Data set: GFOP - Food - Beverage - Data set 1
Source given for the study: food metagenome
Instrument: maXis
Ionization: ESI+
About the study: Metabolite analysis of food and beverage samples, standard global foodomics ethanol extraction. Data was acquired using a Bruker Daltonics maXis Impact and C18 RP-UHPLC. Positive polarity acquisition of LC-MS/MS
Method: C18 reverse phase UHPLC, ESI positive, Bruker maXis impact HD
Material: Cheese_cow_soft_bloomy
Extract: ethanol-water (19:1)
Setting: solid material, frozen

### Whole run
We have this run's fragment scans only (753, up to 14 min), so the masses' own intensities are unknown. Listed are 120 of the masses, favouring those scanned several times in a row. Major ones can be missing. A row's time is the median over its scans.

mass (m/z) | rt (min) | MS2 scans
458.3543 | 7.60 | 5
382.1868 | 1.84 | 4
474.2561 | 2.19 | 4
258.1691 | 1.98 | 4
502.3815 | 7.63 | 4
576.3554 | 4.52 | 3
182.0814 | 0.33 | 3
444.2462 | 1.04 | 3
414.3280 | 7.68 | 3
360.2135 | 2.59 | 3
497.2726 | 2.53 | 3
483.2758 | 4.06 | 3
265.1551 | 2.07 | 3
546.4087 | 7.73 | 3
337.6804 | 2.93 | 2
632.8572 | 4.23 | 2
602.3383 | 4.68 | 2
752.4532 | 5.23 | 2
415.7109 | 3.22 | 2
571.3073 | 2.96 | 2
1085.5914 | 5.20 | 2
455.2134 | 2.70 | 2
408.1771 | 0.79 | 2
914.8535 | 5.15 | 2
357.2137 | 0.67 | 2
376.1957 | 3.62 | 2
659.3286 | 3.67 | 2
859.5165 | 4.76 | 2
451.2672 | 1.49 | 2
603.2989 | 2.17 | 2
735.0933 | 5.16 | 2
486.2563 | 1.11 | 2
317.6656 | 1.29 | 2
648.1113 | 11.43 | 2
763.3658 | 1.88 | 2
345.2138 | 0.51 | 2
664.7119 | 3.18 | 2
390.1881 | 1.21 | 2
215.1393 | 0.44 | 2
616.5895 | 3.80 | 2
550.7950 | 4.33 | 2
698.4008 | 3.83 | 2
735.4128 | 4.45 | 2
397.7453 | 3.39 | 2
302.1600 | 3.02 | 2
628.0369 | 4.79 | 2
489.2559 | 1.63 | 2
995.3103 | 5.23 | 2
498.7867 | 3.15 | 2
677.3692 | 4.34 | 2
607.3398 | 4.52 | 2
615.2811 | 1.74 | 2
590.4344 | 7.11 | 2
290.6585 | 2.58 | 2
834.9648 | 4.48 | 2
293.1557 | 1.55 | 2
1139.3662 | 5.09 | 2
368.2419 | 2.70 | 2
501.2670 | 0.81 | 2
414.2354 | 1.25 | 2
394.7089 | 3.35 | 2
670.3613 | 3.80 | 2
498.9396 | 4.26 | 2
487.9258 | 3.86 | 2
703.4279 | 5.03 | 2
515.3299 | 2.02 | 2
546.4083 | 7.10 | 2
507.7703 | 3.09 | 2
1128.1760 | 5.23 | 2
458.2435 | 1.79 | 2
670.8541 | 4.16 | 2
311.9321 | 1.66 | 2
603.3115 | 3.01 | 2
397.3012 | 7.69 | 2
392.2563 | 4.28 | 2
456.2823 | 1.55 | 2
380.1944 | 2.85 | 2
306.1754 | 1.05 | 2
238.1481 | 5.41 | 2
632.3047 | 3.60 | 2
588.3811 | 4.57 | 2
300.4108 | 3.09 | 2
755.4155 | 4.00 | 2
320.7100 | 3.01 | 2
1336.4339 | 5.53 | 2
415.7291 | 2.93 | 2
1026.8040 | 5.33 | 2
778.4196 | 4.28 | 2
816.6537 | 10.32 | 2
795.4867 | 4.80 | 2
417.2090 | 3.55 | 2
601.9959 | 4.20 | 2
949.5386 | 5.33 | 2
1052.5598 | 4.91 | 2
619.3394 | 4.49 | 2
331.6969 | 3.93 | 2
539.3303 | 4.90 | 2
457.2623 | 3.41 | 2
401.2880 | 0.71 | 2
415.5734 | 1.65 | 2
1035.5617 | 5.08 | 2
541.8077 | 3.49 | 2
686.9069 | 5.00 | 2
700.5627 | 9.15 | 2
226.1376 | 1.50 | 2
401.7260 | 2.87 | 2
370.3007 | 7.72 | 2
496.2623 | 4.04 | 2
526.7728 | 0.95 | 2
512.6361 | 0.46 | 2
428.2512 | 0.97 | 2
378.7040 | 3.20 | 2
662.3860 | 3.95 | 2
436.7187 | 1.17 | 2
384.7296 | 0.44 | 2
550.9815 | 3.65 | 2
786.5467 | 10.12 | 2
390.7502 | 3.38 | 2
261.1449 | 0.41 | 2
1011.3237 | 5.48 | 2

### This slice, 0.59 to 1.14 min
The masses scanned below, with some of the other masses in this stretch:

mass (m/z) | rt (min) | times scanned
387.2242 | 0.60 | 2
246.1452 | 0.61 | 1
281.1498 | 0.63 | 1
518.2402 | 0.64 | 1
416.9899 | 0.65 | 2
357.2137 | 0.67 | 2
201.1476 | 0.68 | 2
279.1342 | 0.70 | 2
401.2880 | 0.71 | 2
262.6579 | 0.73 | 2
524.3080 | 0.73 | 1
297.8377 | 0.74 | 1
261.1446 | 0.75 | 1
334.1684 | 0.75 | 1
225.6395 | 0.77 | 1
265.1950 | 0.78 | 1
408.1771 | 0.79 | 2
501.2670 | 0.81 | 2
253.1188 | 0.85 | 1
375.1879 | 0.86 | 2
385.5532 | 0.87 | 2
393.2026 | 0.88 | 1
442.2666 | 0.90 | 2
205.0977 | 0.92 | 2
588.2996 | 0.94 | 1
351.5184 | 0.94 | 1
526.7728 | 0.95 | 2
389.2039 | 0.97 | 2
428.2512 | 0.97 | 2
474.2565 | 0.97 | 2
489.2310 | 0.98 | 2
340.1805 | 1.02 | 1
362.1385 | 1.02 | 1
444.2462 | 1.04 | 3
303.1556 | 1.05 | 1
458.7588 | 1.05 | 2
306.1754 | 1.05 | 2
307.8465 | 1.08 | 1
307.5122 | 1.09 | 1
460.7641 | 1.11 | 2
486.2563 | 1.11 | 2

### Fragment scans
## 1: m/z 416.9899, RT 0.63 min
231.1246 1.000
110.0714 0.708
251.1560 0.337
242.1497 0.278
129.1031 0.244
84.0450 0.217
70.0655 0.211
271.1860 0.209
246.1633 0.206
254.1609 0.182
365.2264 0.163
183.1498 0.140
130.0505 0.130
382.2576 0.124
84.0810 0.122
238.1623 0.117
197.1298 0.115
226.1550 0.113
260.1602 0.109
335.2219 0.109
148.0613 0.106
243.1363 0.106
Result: Small ions: 130.0505 C5H8NO3+, 129.1031 C6H13N2O+, 110.0714 C5H8N3+, 84.0810 C5H10N+, 84.0450 C4H6NO+, 70.0655 C4H8N+.

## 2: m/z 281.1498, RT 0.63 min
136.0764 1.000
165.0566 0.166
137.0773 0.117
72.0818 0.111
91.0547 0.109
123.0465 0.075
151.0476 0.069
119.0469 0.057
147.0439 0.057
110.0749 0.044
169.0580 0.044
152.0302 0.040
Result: Ion C14H21N2O4+, likely [M+H]+ of C14H20N2O4; structure open. Likely class: Carboxylic acids and derivatives. This scan alone may not settle the call.
Peaks:
- m/z 72.0818 C4H10N+
- m/z 91.0547 C7H7+
- m/z 136.0764 C8H10NO+
- m/z 147.0439 C9H7O2+
- m/z 165.0566 C12H7N+•

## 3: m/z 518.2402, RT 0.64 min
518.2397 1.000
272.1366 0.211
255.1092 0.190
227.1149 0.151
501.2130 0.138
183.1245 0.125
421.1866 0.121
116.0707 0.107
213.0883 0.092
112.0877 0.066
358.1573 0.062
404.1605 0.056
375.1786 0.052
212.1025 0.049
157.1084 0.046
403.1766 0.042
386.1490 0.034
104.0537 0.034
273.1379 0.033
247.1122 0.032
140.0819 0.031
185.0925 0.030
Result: Ion C20H36N7O7S+, likely [M+H]+ of C20H35N7O7S; structure open.
Peaks:
- m/z 104.0537 C4H10NS+
- m/z 112.0877 C5H10N3+
- m/z 116.0707 C5H10NO2+
- m/z 140.0819 C6H10N3O+
- m/z 157.1084 C6H13N4O+
- m/z 183.1245 C8H15N4O+
- m/z 185.0925 C8H13N2O3+
- m/z 212.1025 C9H14N3O3+
- m/z 227.1149 C9H15N4O3+
- m/z 255.1092 C10H15N4O4+
- m/z 272.1366 C10H18N5O4+
- m/z 375.1786 C17H23N6O4+
- m/z 386.1490 C15H24N5O5S+
- m/z 403.1766 C15H27N6O5S+
- m/z 404.1605 C15H26N5O6S+
- m/z 421.1866 C15H29N6O6S+ loss of C5H7NO
- m/z 501.2130 C20H33N6O7S+ loss of NH3
- m/z 518.2397 C20H36N7O7S+ precursor
Possible structures for C20H35N7O7S [M+H]+ (probability):
- CSCCC(NC(=O)C(CC(=O)O)NC(=O)C(N)CCCNC(=N)N)C(=O)N1CCCC1C(=O)O (in silico) (0.21)
- other (0.79)

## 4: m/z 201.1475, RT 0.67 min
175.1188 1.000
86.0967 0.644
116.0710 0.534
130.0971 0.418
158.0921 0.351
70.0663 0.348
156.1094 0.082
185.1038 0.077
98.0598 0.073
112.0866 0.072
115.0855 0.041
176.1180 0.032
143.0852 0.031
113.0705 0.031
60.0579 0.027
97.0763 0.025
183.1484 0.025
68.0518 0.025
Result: Small ions: 158.0921 C6H12N3O2+, 130.0971 C5H12N3O+.

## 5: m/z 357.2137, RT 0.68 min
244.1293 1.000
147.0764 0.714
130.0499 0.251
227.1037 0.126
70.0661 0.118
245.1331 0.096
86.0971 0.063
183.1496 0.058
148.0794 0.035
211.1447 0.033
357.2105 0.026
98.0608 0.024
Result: [M+H]+ of C16H28N4O5; a weak lead is Ile-Pro-Gln, CCC(C)C(N)C(=O)N1CCCC1C(=O)NC(CCC(N)=O)C(=O)O or something close to it.
Peaks:
- m/z 70.0661 C4H8N+
- m/z 86.0971 C5H12N+
- m/z 130.0499 C5H8NO3+
- m/z 147.0764 C5H11N2O3+
- m/z 183.1496 C10H19N2O+
- m/z 227.1037 C10H15N2O4+
- m/z 244.1293 C10H18N3O4+
- m/z 357.2105 C16H29N4O5+ precursor
Possible structures for C16H28N4O5 [M+H]+ (probability):
- Ile-Pro-Gln, CCC(C)C(N)C(=O)N1CCCC1C(=O)NC(CCC(N)=O)C(=O)O (0.38)
- Leu-Pro-Gln, CC(C)CC(N)C(=O)N1CCCC1C(=O)NC(CCC(N)=O)C(=O)O (0.20)
- other (0.42)

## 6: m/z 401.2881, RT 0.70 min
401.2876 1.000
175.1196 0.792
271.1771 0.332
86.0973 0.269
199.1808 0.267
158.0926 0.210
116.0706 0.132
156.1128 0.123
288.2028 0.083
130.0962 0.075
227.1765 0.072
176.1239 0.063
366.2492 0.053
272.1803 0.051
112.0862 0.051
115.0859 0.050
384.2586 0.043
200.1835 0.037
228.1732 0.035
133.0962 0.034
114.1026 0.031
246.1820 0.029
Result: [M+H]+ of C18H36N6O4: isoleucylleucylarginine, CCC(C)C(N)C(=O)NC(CC(C)C)C(=O)NC(CCCN=C(N)N)C(=O)O, or an isomer much like it. Likely class: Polypeptides.
Peaks:
- m/z 86.0973 C5H12N+
- m/z 112.0862 C5H10N3+
- m/z 115.0859 C5H11N2O+
- m/z 116.0706 C5H10NO2+
- m/z 156.1128 C7H14N3O+
- m/z 158.0926 C6H12N3O2+
- m/z 175.1196 C6H15N4O2+
- m/z 199.1808 C11H23N2O+
- m/z 227.1765 C12H23N2O2+
- m/z 271.1771 C12H23N4O3+
- m/z 288.2028 C12H26N5O3+
- m/z 366.2492 C18H32N5O3+ loss of H2O + NH3
- m/z 401.2876 C18H37N6O4+ precursor

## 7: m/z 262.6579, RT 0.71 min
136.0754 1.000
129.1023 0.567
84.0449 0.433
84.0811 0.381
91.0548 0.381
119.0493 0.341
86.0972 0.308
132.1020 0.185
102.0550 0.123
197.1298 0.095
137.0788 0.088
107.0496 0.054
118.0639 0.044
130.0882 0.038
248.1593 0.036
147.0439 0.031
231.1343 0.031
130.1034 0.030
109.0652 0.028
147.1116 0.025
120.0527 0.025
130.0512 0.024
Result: No confident match or formula.

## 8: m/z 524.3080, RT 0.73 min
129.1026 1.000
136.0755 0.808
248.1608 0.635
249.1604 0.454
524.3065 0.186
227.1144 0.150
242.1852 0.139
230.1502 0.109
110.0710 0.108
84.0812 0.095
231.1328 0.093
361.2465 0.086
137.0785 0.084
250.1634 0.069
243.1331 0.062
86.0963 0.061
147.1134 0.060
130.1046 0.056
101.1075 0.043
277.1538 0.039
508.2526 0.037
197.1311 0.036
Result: Tentative composition C25H42N5O7+.
Peaks:
- m/z 84.0812 C5H10N+
- m/z 86.0963 C5H12N+
- m/z 101.1075 C5H13N2+
- m/z 110.0710 C5H8N3+
- m/z 129.1026 C6H13N2O+
- m/z 136.0755 C8H10NO+
- m/z 147.1134 C6H15N2O2+
- m/z 227.1144 C9H15N4O3+
- m/z 230.1502 C10H20N3O3+
- m/z 248.1608 C10H22N3O4+
- m/z 249.1604 C14H21N2O2+
- m/z 524.3065 C25H42N5O7+ precursor

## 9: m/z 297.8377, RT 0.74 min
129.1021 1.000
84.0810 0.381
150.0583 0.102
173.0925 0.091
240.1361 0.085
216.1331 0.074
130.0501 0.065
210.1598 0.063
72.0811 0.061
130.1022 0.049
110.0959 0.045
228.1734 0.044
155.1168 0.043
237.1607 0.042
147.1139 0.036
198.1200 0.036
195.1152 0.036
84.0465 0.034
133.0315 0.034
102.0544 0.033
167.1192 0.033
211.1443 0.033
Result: Small ions: 84.0810 C5H10N+, 72.0811 C4H10N+.

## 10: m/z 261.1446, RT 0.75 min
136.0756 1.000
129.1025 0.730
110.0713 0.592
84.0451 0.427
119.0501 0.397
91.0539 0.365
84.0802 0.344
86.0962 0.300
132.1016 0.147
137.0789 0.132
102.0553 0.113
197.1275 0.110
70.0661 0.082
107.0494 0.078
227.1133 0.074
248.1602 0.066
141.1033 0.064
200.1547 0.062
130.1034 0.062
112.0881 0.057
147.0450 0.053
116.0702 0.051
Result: Ion C11H21N2O5+, likely [M+H]+ of C11H20N2O5; structure open.
Peaks:
- m/z 70.0661 C4H8N+
- m/z 84.0451 C4H6NO+
- m/z 84.0802 C5H10N+
- m/z 86.0962 C5H12N+
- m/z 91.0539 C7H7+
- m/z 102.0553 C4H8NO2+
- m/z 107.0494 C7H7O+
- m/z 116.0702 C5H10NO2+
- m/z 119.0501 C8H7O+
- m/z 129.1025 C6H13N2O+
- m/z 132.1016 C6H14NO2+
- m/z 136.0756 C8H10NO+
- m/z 141.1033 C7H13N2O+
- m/z 147.0450 C9H7O2+

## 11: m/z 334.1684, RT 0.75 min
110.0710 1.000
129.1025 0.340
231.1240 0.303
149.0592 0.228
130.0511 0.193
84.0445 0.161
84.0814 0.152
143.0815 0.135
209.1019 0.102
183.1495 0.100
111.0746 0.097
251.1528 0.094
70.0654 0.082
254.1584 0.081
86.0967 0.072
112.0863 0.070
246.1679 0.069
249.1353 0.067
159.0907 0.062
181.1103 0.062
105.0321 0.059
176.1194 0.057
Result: Small ions: 129.1025 C6H13N2O+, 112.0863 C5H10N3+, 110.0710 C5H8N3+, 86.0967 C5H12N+, 84.0814 C5H10N+, 84.0445 C4H6NO+, 70.0654 C4H8N+.

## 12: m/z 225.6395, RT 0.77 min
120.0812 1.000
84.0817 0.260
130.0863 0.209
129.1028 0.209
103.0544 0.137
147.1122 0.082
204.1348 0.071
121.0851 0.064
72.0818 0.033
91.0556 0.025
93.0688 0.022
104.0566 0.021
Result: Unknown.

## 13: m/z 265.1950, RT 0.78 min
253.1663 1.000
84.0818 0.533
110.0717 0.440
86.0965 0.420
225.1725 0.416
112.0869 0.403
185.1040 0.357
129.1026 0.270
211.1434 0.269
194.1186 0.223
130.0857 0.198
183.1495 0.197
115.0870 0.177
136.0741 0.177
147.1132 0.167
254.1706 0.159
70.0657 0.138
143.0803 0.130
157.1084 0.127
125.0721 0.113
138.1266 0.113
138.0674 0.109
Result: Small ions: 147.1132 C6H15N2O2+, 86.0965 C5H12N+.

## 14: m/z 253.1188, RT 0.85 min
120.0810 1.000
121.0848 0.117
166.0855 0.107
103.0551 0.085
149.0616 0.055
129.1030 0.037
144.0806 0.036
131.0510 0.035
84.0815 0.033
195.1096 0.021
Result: [M+H]+ of C12H16N2O4; a weak lead is Ser-phe, NC(CO)C(=O)NC(Cc1ccccc1)C(=O)O or something close to it. Likely class: Carboxylic acids and derivatives.
Peaks:
- m/z 103.0551 C8H7+
- m/z 120.0810 C8H10N+
- m/z 166.0855 C9H12NO2+ loss of C3H5NO2

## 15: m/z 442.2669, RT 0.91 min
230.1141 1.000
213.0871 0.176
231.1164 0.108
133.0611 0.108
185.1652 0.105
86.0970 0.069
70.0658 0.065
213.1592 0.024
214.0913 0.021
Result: Ion C20H36N5O6+, likely [M+H]+ of C20H35N5O6; structure open.
Peaks:
- m/z 70.0658 C4H8N+
- m/z 86.0970 C5H12N+
- m/z 133.0611 C4H9N2O3+
- m/z 185.1652 C10H21N2O+
- m/z 213.0871 C9H13N2O4+
- m/z 230.1141 C9H16N3O4+
Possible structures for C20H35N5O6 [M+H]+ (probability):
- CCC(C)C(N)C(=O)NC(C(=O)N1CCCC1C(=O)NC(CC(N)=O)C(=O)O)C(C)C (in silico) (0.10)
- CC(C)CC(N)C(=O)NC(C(=O)N1CCCC1C(=O)NC(CC(N)=O)C(=O)O)C(C)C (in silico) (0.07)
- other (0.83)

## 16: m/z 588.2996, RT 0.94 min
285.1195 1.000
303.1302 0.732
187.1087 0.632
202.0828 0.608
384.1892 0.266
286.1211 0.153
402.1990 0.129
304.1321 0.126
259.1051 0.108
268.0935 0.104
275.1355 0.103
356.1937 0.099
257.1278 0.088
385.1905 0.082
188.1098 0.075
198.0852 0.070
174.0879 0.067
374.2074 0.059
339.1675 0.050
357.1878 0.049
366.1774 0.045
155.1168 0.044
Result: Ion C24H42N7O10+, likely [M+H]+ of C24H41N7O10; structure open. Likely class: Carboxylic acids and derivatives.
Peaks:
- m/z 174.0879 C6H12N3O3+
- m/z 187.1087 C8H15N2O3+
- m/z 257.1278 C15H17N2O2+
- m/z 275.1355 C10H19N4O5+
- m/z 339.1675 C15H23N4O5+
- m/z 374.2074 C20H28N3O4+
- m/z 384.1892 C16H26N5O6+
- m/z 402.1990 C16H28N5O7+

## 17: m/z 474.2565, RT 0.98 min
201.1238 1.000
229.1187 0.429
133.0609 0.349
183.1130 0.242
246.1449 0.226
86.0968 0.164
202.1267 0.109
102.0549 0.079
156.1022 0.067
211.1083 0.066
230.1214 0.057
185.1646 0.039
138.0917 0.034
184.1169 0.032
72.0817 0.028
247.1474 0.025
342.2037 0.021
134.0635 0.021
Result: The ion is C20H36N5O8+.
Peaks:
- m/z 86.0968 C5H12N+
- m/z 102.0549 C4H8NO2+
- m/z 133.0609 C4H9N2O3+
- m/z 156.1022 C8H14NO2+
- m/z 183.1130 C9H15N2O2+
- m/z 201.1238 C9H17N2O3+
- m/z 211.1083 C10H15N2O3+
- m/z 229.1187 C10H17N2O4+
- m/z 246.1449 C10H20N3O4+

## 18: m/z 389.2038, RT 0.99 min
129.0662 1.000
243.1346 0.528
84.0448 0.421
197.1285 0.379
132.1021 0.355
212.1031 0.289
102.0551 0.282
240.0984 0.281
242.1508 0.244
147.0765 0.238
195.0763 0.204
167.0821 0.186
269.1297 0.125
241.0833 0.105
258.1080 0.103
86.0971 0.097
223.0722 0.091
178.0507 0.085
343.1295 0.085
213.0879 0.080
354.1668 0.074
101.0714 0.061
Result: [M+H]+ of C16H28N4O7; a weak lead is Glu-Gln-Leu, CC(C)CC(NC(=O)C(CCC(N)=O)NC(=O)C(N)CCC(=O)O)C(=O)O or something close to it. Likely class: Carboxylic acids and derivatives.
Peaks:
- m/z 84.0448 C4H6NO+
- m/z 86.0971 C5H12N+
- m/z 101.0714 C4H9N2O+
- m/z 102.0551 C4H8NO2+
- m/z 129.0662 C5H9N2O2+
- m/z 132.1021 C6H14NO2+
- m/z 147.0765 C5H11N2O3+
- m/z 167.0821 C8H11N2O2+
- m/z 178.0507 C9H8NO3+
- m/z 195.0763 C9H11N2O3+
- m/z 197.1285 C10H17N2O2+
- m/z 212.1031 C9H14N3O3+
- m/z 213.0879 C9H13N2O4+
- m/z 240.0984 C10H14N3O4+
- m/z 241.0833 C10H13N2O5+
- m/z 242.1508 C11H20N3O3+
- m/z 243.1346 C11H19N2O4+
- m/z 258.1080 C10H16N3O5+
- m/z 354.1668 C16H24N3O6+ loss of H2O + NH3
Possible structures for C16H28N4O7 [M+H]+ (probability):
- Glu-Gln-Leu, CC(C)CC(NC(=O)C(CCC(N)=O)NC(=O)C(N)CCC(=O)O)C(=O)O (0.24)
- Glu-Gln-Ile, CCC(C)C(NC(=O)C(CCC(N)=O)NC(=O)C(N)CCC(=O)O)C(=O)O (0.06)
- Gln-Glu-Leu, CC(C)CC(NC(=O)C(CCC(=O)O)NC(=O)C(N)CCC(N)=O)C(=O)O (0.03)
- other (0.67)

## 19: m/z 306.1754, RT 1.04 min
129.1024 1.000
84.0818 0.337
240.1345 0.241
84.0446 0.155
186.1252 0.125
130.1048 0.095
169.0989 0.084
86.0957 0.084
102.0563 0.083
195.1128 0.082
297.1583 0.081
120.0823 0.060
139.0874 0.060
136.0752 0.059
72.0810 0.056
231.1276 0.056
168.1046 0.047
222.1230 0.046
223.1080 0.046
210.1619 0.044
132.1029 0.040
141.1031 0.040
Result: Small ions: 129.1024 C6H13N2O+, 86.0957 C5H12N+, 84.0446 C4H6NO+, 72.0810 C4H10N+.

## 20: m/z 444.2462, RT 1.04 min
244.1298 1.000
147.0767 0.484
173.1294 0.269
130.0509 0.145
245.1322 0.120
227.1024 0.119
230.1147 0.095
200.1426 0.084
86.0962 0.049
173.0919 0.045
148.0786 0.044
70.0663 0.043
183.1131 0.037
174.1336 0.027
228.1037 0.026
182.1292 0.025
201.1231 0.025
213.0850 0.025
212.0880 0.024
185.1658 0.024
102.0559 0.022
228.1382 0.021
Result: Ion C19H34N5O7+, likely [M+H]+ of C19H33N5O7; structure open.
Peaks:
- m/z 86.0962 C5H12N+
- m/z 130.0509 C5H8NO3+
- m/z 147.0767 C5H11N2O3+
- m/z 173.0919 C7H13N2O3+
- m/z 173.1294 C8H17N2O2+
- m/z 200.1426 C14H18N+
- m/z 227.1024 C10H15N2O4+
- m/z 230.1147 C9H16N3O4+
- m/z 244.1298 C10H18N3O4+
Possible structures for C19H33N5O7 [M+H]+ (probability):
- CCC(C)C(NC(=O)C(N)CO)C(=O)N1CCCC1C(=O)NC(CCC(N)=O)C(=O)O (in silico) (0.13)
- CC(C)CC(NC(=O)C(N)CO)C(=O)N1CCCC1C(=O)NC(CCC(N)=O)C(=O)O (in silico) (0.06)
- other (0.81)

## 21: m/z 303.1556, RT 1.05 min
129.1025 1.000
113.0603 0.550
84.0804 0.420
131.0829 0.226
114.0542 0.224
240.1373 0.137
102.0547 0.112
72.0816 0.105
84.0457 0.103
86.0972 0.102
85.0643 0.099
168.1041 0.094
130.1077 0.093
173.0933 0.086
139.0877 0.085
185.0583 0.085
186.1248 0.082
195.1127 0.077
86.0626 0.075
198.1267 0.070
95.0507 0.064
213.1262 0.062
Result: Ranked ion formulas (unconfirmed): C13H23N2O6+ 0.27. Small ions: 129.1025 C6H13N2O+, 113.0603 C6H9O2+, 102.0547 C4H8NO2+, 86.0972 C5H12N+, 84.0804 C5H10N+, 72.0816 C4H10N+.

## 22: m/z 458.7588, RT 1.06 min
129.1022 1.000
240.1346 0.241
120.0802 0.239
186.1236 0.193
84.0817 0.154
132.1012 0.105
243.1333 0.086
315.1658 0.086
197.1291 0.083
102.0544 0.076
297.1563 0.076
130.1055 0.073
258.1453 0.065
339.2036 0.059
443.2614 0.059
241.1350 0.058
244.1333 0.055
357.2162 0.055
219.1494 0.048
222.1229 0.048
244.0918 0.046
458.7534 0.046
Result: Small ions: 120.0802 C8H10N+, 102.0544 C4H8NO2+, 84.0817 C5H10N+.

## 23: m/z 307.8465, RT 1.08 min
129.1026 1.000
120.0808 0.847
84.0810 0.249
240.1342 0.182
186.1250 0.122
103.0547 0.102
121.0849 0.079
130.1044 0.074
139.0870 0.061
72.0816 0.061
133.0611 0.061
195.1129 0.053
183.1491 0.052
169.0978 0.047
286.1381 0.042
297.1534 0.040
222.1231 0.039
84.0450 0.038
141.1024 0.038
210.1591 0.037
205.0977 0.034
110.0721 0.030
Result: Small ions: 103.0547 C8H7+, 84.0810 C5H10N+, 72.0816 C4H10N+.

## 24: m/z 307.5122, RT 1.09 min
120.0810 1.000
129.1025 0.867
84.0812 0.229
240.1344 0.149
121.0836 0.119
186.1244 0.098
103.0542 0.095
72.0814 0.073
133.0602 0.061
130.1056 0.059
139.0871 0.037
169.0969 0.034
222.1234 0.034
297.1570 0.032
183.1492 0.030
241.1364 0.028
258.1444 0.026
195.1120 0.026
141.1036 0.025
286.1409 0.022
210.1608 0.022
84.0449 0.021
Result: Small ions: 103.0542 C8H7+, 84.0812 C5H10N+, 72.0814 C4H10N+.

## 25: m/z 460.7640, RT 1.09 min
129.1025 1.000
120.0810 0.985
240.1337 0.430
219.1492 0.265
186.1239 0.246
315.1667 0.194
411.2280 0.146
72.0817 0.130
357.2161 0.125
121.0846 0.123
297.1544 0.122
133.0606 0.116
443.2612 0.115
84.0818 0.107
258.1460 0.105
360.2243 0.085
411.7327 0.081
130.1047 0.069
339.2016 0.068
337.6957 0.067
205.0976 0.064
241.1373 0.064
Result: Small ions: 129.1025 C6H13N2O+, 120.0810 C8H10N+.

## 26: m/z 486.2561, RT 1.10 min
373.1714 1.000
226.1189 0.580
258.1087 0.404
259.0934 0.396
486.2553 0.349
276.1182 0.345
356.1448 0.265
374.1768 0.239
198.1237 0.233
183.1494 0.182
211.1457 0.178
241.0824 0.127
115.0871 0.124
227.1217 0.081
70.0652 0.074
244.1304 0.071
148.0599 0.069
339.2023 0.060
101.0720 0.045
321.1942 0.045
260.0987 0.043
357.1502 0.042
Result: Ion C21H36N5O8+, likely [M+H]+ of C21H35N5O8; structure open. Likely class: Polypeptides.
Peaks:
- m/z 70.0652 C4H8N+
- m/z 101.0720 C4H9N2O+
- m/z 115.0871 C5H11N2O+
- m/z 148.0599 C5H10NO4+
- m/z 183.1494 C10H19N2O+
- m/z 198.1237 C9H16N3O2+
- m/z 226.1189 C10H16N3O3+
- m/z 241.0824 C10H13N2O5+
- m/z 244.1304 C10H18N3O4+
- m/z 258.1087 C10H16N3O5+
- m/z 259.0934 C10H15N2O6+
- m/z 276.1182 C10H18N3O6+
- m/z 356.1448 C15H22N3O7+
- m/z 373.1714 C15H25N4O7+
- m/z 486.2553 C21H36N5O8+ precursor
Possible structures for C21H35N5O8 [M+H]+ (probability):
- CCC(C)C(N)C(=O)N1CCCC1C(=O)NC(CCC(N)=O)C(=O)NC(CCC(=O)O)C(=O)O (in silico) (0.11)
- CC(C)CC(N)C(=O)N1CCCC1C(=O)NC(CCC(N)=O)C(=O)NC(CCC(=O)O)C(=O)O (in silico) (0.06)
- other (0.83)

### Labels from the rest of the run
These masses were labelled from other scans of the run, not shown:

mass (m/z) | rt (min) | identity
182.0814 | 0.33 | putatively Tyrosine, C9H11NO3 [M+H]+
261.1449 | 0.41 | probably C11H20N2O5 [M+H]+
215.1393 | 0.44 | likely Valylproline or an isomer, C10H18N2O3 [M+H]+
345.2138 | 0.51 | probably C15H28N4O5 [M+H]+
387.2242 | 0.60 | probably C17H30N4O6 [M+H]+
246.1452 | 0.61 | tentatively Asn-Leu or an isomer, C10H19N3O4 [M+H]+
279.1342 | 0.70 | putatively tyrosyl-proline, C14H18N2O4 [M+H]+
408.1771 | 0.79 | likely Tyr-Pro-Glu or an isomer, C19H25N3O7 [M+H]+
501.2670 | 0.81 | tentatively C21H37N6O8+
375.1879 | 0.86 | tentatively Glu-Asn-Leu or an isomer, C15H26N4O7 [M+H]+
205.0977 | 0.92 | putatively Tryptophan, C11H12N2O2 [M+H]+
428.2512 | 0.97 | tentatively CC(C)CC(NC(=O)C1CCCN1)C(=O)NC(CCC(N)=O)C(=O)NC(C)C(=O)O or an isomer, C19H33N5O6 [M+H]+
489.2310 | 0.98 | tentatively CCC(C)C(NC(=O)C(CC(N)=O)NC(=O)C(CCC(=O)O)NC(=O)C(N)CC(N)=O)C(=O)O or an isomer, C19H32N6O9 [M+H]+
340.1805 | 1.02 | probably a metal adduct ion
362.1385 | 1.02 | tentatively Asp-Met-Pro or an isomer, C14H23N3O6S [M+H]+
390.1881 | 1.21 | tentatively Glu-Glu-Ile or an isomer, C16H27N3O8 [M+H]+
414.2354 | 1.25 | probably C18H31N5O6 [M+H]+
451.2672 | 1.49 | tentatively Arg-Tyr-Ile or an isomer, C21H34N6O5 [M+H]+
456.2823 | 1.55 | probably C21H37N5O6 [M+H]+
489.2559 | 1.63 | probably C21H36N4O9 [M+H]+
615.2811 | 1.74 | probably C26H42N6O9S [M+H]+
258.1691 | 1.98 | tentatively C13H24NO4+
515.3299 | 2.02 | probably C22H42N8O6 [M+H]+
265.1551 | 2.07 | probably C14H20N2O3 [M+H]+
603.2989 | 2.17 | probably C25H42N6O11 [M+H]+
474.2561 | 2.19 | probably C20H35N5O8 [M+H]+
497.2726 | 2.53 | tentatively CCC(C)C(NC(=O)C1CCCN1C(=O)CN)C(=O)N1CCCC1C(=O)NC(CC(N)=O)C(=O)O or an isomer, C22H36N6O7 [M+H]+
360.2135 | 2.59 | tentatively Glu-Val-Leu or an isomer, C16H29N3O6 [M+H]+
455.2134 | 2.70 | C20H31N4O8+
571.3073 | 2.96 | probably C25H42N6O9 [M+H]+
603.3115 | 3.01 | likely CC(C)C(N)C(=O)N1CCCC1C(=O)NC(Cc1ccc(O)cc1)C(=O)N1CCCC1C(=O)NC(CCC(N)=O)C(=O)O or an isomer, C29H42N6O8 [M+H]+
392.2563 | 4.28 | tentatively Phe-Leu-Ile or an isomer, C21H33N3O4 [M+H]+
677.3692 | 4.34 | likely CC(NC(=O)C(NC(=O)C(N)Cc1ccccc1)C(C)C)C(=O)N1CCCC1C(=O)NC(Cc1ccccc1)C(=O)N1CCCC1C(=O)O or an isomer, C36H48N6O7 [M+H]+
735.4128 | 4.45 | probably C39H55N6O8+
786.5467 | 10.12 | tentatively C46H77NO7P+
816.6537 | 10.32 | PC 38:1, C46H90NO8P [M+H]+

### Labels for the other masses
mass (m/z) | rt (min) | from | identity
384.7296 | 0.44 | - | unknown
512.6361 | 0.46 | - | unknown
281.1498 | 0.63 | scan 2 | probably C14H20N2O4 [M+H]+
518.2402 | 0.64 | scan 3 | probably C20H35N7O7S [M+H]+
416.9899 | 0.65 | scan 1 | unknown
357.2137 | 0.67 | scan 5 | tentatively Ile-Pro-Gln or an isomer, C16H28N4O5 [M+H]+
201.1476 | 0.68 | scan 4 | unknown
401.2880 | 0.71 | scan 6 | isoleucylleucylarginine or an isomer, C18H36N6O4 [M+H]+
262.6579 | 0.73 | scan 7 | unknown
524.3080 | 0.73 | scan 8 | tentatively C25H42N5O7+
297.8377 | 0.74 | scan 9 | unknown
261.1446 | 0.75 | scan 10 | probably C11H20N2O5 [M+H]+
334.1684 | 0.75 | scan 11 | unknown
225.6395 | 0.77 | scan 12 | unknown
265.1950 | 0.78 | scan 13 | unknown
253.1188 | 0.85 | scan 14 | tentatively Ser-phe or an isomer, C12H16N2O4 [M+H]+
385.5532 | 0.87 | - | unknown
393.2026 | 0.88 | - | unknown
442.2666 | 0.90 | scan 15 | probably C20H35N5O6 [M+H]+
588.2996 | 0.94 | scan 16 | probably C24H41N7O10 [M+H]+
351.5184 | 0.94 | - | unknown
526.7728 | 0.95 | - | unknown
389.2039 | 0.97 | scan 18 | tentatively Glu-Gln-Leu or an isomer, C16H28N4O7 [M+H]+
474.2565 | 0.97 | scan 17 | C20H36N5O8+
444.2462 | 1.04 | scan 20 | probably C19H33N5O7 [M+H]+
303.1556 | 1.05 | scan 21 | unknown
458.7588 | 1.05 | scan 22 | unknown
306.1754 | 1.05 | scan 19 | unknown
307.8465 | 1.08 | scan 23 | unknown
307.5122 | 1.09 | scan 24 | unknown
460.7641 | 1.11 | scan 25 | unknown
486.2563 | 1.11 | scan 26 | probably C21H35N5O8 [M+H]+
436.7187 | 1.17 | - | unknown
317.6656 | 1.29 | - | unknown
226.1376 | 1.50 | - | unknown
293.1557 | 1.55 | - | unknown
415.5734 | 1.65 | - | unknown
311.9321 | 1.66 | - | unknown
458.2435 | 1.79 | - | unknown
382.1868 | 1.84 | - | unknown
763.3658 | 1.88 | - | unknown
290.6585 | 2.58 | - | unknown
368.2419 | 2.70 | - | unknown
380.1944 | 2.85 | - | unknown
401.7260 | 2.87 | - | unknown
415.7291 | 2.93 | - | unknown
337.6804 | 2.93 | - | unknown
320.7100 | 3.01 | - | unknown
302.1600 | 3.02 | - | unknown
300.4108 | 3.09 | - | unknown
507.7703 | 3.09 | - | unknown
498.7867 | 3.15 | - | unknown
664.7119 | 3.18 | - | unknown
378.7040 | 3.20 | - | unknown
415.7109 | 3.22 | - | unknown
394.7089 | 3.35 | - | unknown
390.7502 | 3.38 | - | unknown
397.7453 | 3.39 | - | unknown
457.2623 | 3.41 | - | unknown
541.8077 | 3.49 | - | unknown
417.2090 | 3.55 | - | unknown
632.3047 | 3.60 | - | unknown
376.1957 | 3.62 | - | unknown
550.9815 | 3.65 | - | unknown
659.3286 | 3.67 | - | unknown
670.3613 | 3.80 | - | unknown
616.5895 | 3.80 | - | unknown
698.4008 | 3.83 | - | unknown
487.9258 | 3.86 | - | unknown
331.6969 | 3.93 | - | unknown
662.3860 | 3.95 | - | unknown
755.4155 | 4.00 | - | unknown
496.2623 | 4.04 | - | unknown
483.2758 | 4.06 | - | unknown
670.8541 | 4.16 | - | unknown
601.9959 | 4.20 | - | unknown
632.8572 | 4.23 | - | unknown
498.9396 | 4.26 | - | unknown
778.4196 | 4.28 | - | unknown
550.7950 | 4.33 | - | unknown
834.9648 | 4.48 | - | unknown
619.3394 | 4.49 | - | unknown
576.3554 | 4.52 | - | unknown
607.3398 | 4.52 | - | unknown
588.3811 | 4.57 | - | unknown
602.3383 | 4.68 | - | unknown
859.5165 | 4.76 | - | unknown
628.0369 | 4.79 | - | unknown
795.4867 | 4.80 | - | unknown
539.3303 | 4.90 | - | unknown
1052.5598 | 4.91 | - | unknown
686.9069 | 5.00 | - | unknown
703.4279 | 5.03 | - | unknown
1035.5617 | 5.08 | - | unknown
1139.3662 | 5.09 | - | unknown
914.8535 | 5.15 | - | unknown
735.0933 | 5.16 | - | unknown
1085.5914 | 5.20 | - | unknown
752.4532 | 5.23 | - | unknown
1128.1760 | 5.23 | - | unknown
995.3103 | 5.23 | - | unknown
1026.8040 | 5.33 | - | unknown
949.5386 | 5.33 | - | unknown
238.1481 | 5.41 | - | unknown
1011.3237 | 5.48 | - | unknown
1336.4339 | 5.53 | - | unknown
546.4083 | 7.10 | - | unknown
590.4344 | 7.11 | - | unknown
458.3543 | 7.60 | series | probably a PEG-type polymer or detergent, in a series with steps of C2H4O
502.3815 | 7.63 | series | probably a PEG-type polymer or detergent, in a series with steps of C2H4O
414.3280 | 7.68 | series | probably a PEG-type polymer or detergent, in a series with steps of C2H4O
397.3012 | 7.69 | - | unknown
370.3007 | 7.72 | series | probably a PEG-type polymer or detergent, in a series with steps of C2H4O
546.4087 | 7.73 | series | probably a PEG-type polymer or detergent, in a series with steps of C2H4O
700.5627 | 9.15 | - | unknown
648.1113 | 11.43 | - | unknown